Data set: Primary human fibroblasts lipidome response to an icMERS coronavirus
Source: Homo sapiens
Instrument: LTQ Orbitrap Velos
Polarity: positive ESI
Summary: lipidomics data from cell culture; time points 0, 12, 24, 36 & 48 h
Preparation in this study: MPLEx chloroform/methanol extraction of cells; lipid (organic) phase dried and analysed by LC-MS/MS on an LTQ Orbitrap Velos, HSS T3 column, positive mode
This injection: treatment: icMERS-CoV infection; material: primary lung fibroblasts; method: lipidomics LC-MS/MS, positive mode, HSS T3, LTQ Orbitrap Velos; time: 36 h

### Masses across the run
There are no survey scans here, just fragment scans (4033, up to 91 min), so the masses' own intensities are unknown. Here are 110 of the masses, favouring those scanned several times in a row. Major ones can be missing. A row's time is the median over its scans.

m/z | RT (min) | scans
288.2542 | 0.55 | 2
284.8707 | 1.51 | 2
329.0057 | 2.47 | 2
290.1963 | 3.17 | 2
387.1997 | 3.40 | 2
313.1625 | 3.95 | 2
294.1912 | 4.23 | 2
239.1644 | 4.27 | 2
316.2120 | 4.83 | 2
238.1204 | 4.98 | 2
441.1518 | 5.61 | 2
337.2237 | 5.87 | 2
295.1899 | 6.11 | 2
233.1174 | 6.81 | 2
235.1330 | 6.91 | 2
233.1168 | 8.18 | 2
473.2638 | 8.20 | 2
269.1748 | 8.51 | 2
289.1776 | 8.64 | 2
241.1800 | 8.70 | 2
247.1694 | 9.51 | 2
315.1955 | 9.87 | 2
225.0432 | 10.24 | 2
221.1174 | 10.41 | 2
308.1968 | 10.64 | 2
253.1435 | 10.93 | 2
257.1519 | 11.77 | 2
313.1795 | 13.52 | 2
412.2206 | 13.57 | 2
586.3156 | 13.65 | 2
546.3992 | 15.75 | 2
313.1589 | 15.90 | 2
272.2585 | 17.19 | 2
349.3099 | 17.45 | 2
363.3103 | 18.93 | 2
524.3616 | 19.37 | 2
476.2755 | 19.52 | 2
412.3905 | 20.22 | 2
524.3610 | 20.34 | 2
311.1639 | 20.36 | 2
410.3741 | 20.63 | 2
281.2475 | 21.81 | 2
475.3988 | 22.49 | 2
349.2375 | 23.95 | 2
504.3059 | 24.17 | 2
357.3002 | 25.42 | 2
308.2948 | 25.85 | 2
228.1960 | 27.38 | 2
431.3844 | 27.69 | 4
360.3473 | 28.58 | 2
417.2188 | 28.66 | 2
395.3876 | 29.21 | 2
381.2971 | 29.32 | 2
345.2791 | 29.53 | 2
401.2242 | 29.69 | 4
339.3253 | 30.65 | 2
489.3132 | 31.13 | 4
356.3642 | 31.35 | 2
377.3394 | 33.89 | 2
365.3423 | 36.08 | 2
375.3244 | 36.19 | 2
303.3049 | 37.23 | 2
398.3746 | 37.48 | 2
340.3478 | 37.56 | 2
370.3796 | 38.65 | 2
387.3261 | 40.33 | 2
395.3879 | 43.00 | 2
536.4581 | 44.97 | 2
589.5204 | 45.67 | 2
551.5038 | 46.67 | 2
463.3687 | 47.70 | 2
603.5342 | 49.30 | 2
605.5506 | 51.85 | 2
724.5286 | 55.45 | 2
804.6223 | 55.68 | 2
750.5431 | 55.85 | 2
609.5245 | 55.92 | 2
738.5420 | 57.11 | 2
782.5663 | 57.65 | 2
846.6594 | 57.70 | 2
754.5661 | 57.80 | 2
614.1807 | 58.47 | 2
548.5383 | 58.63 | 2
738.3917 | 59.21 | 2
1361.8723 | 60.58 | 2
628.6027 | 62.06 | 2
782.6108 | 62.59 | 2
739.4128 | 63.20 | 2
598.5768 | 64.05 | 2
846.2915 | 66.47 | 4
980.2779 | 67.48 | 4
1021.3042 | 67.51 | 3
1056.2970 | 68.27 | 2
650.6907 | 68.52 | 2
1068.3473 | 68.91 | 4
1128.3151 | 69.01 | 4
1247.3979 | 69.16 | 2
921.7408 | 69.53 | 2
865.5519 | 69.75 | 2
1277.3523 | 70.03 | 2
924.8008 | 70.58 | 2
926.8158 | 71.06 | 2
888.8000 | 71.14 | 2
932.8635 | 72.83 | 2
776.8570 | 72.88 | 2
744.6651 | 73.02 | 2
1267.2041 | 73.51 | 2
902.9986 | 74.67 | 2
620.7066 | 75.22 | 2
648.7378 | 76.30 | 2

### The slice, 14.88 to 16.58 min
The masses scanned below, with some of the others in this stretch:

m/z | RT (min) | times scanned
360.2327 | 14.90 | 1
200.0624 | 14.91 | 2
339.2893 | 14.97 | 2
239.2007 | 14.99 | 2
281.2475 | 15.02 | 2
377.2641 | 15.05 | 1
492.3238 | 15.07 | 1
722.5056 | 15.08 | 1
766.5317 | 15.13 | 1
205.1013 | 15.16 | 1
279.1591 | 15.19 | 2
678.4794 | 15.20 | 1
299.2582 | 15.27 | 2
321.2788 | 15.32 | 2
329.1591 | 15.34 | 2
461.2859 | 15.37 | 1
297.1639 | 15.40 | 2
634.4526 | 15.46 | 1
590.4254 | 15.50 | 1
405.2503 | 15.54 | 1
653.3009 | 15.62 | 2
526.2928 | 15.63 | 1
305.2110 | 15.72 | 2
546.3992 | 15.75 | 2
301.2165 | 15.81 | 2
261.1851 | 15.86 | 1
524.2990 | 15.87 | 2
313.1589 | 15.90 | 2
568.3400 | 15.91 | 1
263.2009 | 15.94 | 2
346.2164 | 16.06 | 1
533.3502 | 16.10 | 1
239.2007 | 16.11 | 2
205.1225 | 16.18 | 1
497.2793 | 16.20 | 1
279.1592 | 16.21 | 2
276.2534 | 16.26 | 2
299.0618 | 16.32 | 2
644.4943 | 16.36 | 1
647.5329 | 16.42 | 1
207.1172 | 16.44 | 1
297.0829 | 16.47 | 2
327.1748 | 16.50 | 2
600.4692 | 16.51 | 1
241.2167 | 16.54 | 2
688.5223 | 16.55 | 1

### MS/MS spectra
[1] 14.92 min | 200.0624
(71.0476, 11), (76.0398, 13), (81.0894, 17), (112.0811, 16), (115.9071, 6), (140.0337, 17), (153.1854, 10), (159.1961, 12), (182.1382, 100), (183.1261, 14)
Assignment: No annotation.

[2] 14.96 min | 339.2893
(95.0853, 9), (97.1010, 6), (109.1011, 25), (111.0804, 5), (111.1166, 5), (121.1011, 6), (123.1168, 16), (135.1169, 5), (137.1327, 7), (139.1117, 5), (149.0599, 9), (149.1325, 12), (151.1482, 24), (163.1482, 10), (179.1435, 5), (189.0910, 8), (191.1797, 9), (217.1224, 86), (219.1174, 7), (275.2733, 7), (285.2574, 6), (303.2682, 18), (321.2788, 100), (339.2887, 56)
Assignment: The ion is C21H39O3+. Estimated probability 0.99.
Peak formulas, by exact mass: 95.0853 C7H11+; 97.1010 C7H13+; 109.1011 C8H13+; 111.0804 C7H11O+; 111.1166 C8H15+; 121.1011 C9H13+; 123.1168 C9H15+; 135.1169 C10H15+; 137.1327 C10H17+; 139.1117 C9H15O+; 149.1325 C11H17+; 151.1482 C11H19+; 163.1482 C12H19+; 179.1435 C12H19O+; 191.1797 C14H23+; 275.2733 C20H35+ loss of CH2O2 + H2O; 285.2574 C21H33+ loss of 3 H2O; 303.2682 C21H35O+ loss of 2 H2O; 321.2788 C21H37O2+ loss of H2O; 339.2887 C21H39O3+ (precursor)

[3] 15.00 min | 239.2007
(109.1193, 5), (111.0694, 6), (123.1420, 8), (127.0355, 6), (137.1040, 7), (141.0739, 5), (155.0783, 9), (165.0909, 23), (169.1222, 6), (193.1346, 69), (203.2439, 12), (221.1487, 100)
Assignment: The ion is C15H27O2+. A better scan would help confirm this. Some main peaks are unassigned, so the spectrum may be mixed.

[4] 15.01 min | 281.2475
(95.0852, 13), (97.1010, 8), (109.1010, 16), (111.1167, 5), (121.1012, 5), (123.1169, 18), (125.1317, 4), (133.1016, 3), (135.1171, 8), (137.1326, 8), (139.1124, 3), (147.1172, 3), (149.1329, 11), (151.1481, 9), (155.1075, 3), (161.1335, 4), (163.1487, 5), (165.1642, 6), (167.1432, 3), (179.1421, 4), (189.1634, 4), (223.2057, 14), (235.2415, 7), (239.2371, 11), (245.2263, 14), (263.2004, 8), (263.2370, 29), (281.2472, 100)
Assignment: The ion is C18H33O2+. A better scan would help confirm this. Estimated probability 0.96.
Peak formulas, by exact mass: 95.0852 C7H11+; 97.1010 C7H13+; 109.1010 C8H13+; 111.1167 C8H15+; 121.1012 C9H13+; 123.1169 C9H15+; 125.1317 C9H17+; 133.1016 C10H13+; 135.1171 C10H15+; 137.1326 C10H17+; 139.1124 C9H15O+; 147.1172 C11H15+; 149.1329 C11H17+; 151.1481 C11H19+; 155.1075 C9H15O2+; 163.1487 C12H19+; 165.1642 C12H21+; 167.1432 C11H19O+; 179.1421 C12H19O+; 223.2057 C15H27O+ loss of C3H6O; 235.2415 C17H31+ loss of CH2O2; 239.2371 C16H31O+ loss of C2H2O; 245.2263 C18H29+ loss of 2 H2O; 263.2370 C18H31O+ loss of H2O; 281.2472 C18H33O2+ (precursor)

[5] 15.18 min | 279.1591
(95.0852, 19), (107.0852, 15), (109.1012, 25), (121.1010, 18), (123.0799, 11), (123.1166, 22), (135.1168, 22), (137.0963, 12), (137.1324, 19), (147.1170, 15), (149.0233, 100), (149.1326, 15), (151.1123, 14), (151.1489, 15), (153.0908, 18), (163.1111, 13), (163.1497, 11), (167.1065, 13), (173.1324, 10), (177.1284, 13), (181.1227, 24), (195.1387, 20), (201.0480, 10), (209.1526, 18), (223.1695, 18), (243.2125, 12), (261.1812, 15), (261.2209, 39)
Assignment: Ion C16H23O4+, likely [M+H]+ of C16H22O4; structure open. Estimated probability 1.00. Class: Benzene and substituted derivatives.
Peak formulas, by exact mass: 95.0852 C7H11+; 107.0852 C8H11+; 109.1012 C8H13+; 121.1010 C9H13+; 123.0799 C8H11O+; 123.1166 C9H15+; 135.1168 C10H15+; 137.0963 C9H13O+; 137.1324 C10H17+; 147.1170 C11H15+; 149.0233 C8H5O3+; 149.1326 C11H17+; 151.1123 C10H15O+; 151.1489 C11H19+; 153.0908 C9H13O2+; 163.1111 C11H15O+; 167.1065 C10H15O2+; 173.1324 C13H17+; 181.1227 C11H17O2+ loss of C5H6O2; 195.1387 C12H19O2+ loss of C4H4O2; 209.1526 C13H21O2+ loss of C3H2O2; 223.1695 C14H23O2+ loss of C2O2
Structure candidates for C16H22O4 [M+H]+, most likely first: Dibutyl phthalate, CCCCOC(=O)c1ccccc1C(=O)OCCCC 0.22; Diisobutyl phthalate, CC(C)COC(=O)c1ccccc1C(=O)OCC(C)C 0.09; MEHP, CCCCC(CC)COC(=O)c1ccccc1C(=O)O 0.07; Octyl hydrogen phthalate, CCCCCCCCOC(=O)c1ccccc1C(=O)O 0.05; not listed 0.57

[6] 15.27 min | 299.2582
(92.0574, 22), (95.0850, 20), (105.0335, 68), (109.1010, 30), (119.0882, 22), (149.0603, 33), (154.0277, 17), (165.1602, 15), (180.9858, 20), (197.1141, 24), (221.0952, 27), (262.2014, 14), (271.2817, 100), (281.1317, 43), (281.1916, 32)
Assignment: Ion formula probably C18H35O3+. Another ion of the same compound would help confirm this.

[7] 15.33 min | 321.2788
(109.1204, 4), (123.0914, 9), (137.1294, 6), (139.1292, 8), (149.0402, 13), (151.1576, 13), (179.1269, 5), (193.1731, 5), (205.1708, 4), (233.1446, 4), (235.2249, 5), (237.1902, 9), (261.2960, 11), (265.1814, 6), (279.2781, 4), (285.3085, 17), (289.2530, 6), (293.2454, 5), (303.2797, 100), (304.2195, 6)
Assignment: The ion is C21H37O2+. A better scan would help confirm this. Some main peaks are unassigned, so the spectrum may be mixed.

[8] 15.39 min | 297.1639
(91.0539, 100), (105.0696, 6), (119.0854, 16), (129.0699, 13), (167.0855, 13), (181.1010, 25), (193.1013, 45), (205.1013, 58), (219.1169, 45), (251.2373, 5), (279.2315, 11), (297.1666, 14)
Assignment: The ion is C23H21+. Estimated probability 0.94.
Peak formulas, by exact mass: 91.0539 C7H7+; 105.0696 C8H9+; 119.0854 C9H11+; 129.0699 C10H9+; 167.0855 C13H11+; 181.1010 C14H13+; 193.1013 C15H13+; 205.1013 C16H13+ loss of C7H8; 219.1169 C17H15+ loss of C6H6; 297.1666 C23H21+ (precursor)

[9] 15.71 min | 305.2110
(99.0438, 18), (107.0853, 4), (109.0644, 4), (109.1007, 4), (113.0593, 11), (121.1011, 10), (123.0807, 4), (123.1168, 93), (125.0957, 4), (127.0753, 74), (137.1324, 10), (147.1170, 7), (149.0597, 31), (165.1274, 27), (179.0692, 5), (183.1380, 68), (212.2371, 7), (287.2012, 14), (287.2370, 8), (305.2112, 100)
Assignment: The ion is C19H29O3+. Estimated probability 0.98.
Peak formulas, by exact mass: 99.0438 C5H7O2+; 107.0853 C8H11+; 109.0644 C7H9O+; 109.1007 C8H13+; 113.0593 C6H9O2+; 121.1011 C9H13+; 123.0807 C8H11O+; 123.1168 C9H15+; 125.0957 C8H13O+; 127.0753 C7H11O2+; 137.1324 C10H17+; 147.1170 C11H15+; 149.0597 C9H9O2+; 165.1274 C11H17O+; 179.0692 C10H11O3+; 183.1380 C11H19O2+; 287.2012 C19H27O2+ loss of H2O; 305.2112 C19H29O3+ (precursor)

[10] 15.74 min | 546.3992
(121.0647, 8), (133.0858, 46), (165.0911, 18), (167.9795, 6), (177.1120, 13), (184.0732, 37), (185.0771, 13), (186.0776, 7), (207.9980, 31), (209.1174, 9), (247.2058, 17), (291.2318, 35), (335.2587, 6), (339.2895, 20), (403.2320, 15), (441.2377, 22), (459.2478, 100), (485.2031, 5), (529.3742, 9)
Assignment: By mass alone: 133.0858 C6H13O3+, 121.0647 C8H9O+. Commonly read as 133.0858 (polyethylene glycol unit), though other structures fit.

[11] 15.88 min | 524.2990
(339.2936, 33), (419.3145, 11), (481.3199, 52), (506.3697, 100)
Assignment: The ion is C24H47NO9P+. A better scan would help confirm this. Some main peaks are unassigned, so the spectrum may be mixed.

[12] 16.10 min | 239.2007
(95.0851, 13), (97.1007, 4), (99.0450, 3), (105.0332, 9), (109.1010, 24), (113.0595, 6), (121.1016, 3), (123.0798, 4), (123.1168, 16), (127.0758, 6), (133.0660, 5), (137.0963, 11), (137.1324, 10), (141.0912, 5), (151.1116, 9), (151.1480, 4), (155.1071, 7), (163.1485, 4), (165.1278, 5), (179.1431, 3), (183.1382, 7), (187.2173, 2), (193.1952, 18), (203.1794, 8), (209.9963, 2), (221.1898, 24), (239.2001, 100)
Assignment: Ion C15H27O2+, likely [M+H]+ of C15H26O2; structure open. Estimated probability 0.93.
Peak formulas, by exact mass: 95.0851 C7H11+; 97.1007 C7H13+; 109.1010 C8H13+; 113.0595 C6H9O2+; 121.1016 C9H13+; 123.0798 C8H11O+; 123.1168 C9H15+; 127.0758 C7H11O2+; 137.0963 C9H13O+; 137.1324 C10H17+; 141.0912 C8H13O2+ loss of C7H14; 151.1116 C10H15O+ loss of C5H12O; 151.1480 C11H19+ loss of C4H8O2; 155.1071 C9H15O2+ loss of C6H12; 163.1485 C12H19+ loss of C3H8O2; 165.1278 C11H17O+ loss of C4H10O; 179.1431 C12H19O+ loss of C3H8O; 183.1382 C11H19O2+ loss of C4H8; 193.1952 C14H25+ loss of CH2O2; 203.1794 C15H23+ loss of 2 H2O; 221.1898 C15H25O+ loss of H2O; 239.2001 C15H27O2+ (precursor)

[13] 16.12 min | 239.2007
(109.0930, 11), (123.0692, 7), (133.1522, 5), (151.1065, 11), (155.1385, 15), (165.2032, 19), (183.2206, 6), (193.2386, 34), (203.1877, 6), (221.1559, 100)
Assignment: The ion is C15H27O2+. A better scan would help confirm this. Some main peaks are unassigned, so the spectrum may be mixed.

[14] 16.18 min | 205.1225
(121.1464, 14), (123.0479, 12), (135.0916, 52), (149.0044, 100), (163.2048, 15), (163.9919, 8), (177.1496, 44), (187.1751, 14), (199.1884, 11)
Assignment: The ion is C13H17O2+. A better scan would help confirm this. Some main peaks are unassigned, so the spectrum may be mixed.

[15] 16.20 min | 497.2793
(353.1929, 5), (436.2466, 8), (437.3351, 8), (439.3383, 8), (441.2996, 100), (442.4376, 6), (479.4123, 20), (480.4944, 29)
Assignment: The ion is C28H43NaO4P+. Another ion of the same compound would help confirm this.

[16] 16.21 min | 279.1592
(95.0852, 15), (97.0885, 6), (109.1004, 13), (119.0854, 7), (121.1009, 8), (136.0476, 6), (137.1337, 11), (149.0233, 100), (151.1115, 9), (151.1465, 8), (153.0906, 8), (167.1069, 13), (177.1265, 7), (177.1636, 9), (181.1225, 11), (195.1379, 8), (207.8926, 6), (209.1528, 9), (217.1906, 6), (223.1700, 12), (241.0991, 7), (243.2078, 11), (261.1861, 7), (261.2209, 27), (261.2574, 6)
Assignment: Ion C16H23O4+, likely [M+H]+ of C16H22O4; structure open. Estimated probability 1.00. Class: Benzene and substituted derivatives.
Peak formulas, by exact mass: 95.0852 C7H11+; 109.1004 C8H13+; 119.0854 C9H11+; 121.1009 C9H13+; 149.0233 C8H5O3+; 151.1115 C10H15O+; 153.0906 C9H13O2+; 167.1069 C10H15O2+; 177.1265 C12H17O+; 177.1636 C13H21+; 181.1225 C11H17O2+ loss of C5H6O2; 195.1379 C12H19O2+ loss of C4H4O2; 209.1528 C13H21O2+ loss of C3H2O2; 223.1700 C14H23O2+ loss of C2O2

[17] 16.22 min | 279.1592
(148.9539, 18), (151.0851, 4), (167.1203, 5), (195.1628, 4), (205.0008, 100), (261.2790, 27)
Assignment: The ion is C16H23O4+. A better scan would help confirm this. Some main peaks are unassigned, so the spectrum may be mixed.

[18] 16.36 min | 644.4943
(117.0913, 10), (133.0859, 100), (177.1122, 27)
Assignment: Tentatively CCCCCCCCCCCCOCCOCCOCCOCCOCCOCCOCCOCCOCCOCCO or a related isomer (C32H66O11, [M+NH4]+). Estimated probability 0.53. Class: Organooxygen compounds.
Peak formulas, by exact mass: 117.0913 C6H13O2+; 133.0859 C6H13O3+; 177.1122 C8H17O4+
Structure candidates for C32H66O11 [M+NH4]+, most likely first: CCCCCCCCCCCCOCCOCCOCCOCCOCCOCCOCCOCCOCCOCCO 0.40; not listed 0.60

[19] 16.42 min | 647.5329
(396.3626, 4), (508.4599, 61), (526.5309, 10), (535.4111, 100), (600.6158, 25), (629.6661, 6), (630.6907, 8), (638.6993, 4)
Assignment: Reads as inorganic or metal-containing ion. A better scan would help confirm this. Estimated probability 0.77.

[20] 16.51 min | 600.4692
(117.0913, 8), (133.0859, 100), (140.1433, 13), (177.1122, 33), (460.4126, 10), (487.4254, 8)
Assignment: Tentatively Polidocanol, CCCCCCCCCCCCOCCOCCOCCOCCOCCOCCOCCOCCOCCO or a related isomer (C30H62O10, [M+NH4]+). Estimated probability 0.59. Class: Organooxygen compounds.
Peak formulas, by exact mass: 117.0913 C6H13O2+; 133.0859 C6H13O3+; 177.1122 C8H17O4+

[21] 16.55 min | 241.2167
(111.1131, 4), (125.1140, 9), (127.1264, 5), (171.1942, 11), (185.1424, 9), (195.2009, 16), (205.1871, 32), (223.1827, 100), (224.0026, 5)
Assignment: Ion formula probably C15H29O2+. A better scan would help confirm this. Some main peaks are unassigned, so the spectrum may be mixed.

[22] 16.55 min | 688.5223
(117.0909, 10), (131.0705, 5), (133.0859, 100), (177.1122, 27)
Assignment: Tentatively CCCCCCCCCCCCOCCOCCOCCOCCOCCOCCOCCOCCOCCOCCOCCO or a related isomer (C34H70O12, [M+NH4]+). Estimated probability 0.65. Class: Organooxygen compounds.
Peak formulas, by exact mass: 117.0909 C6H13O2+; 131.0705 C6H11O3+; 133.0859 C6H13O3+; 177.1122 C8H17O4+

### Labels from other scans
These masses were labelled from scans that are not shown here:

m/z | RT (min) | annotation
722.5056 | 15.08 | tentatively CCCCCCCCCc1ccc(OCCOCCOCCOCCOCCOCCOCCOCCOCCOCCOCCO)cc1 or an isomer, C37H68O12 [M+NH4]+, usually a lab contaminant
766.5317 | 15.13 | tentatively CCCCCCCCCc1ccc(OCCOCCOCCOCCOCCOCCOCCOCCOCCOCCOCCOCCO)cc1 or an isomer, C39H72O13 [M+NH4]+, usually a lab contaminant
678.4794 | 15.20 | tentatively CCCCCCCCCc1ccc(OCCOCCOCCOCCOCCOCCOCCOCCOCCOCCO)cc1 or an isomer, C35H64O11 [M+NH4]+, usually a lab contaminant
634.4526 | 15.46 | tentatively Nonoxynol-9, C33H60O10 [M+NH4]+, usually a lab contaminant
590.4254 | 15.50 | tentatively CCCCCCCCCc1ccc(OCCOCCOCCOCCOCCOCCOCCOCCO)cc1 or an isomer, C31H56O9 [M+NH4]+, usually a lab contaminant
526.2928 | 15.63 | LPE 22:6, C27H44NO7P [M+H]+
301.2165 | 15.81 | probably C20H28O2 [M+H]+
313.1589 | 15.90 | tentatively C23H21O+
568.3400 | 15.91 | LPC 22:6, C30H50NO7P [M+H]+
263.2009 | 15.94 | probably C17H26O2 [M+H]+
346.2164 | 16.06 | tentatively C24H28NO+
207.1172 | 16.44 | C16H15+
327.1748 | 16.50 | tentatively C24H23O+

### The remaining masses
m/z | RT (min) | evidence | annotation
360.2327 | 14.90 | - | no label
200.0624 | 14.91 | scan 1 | no label
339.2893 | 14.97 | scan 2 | C21H39O3+
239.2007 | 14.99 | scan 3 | probably C15H27O2+ (the spectrum may be mixed)
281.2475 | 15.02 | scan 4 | probably C18H33O2+
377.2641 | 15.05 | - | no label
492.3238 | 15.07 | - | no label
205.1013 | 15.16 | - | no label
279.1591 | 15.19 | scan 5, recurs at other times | probably C16H22O4 [M+H]+ (perhaps background, or a peak's tail)
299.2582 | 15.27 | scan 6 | tentatively C18H35O3+
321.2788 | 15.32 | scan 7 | probably C21H37O2+ (the spectrum may be mixed)
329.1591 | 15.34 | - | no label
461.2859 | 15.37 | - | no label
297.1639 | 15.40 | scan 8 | C23H21+
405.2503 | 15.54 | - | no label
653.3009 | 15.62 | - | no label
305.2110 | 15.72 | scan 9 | C19H29O3+
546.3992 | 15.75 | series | probably a PEG-type polymer or detergent, in a series with steps of C2H4O
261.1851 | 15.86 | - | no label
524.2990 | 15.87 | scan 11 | probably C24H47NO9P+ (the spectrum may be mixed)
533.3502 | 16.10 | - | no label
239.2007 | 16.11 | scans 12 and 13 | probably C15H26O2 [M+H]+
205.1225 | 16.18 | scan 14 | probably C13H17O2+ (the spectrum may be mixed)
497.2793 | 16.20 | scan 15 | probably C28H43NaO4P+
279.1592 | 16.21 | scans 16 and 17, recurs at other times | probably C16H22O4 [M+H]+ (perhaps background, or a peak's tail)
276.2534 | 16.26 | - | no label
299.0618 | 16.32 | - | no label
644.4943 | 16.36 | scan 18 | tentatively CCCCCCCCCCCCOCCOCCOCCOCCOCCOCCOCCOCCOCCOCCO or an isomer, C32H66O11 [M+NH4]+, usually a lab contaminant
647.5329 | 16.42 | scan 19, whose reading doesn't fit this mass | no label
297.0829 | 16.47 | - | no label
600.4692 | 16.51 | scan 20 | tentatively Polidocanol or an isomer, C30H62O10 [M+NH4]+, usually a lab contaminant
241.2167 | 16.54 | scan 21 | tentatively C15H29O2+ (the spectrum may be mixed)
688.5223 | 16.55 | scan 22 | tentatively CCCCCCCCCCCCOCCOCCOCCOCCOCCOCCOCCOCCOCCOCCOCCO or an isomer, C34H70O12 [M+NH4]+, usually a lab contaminant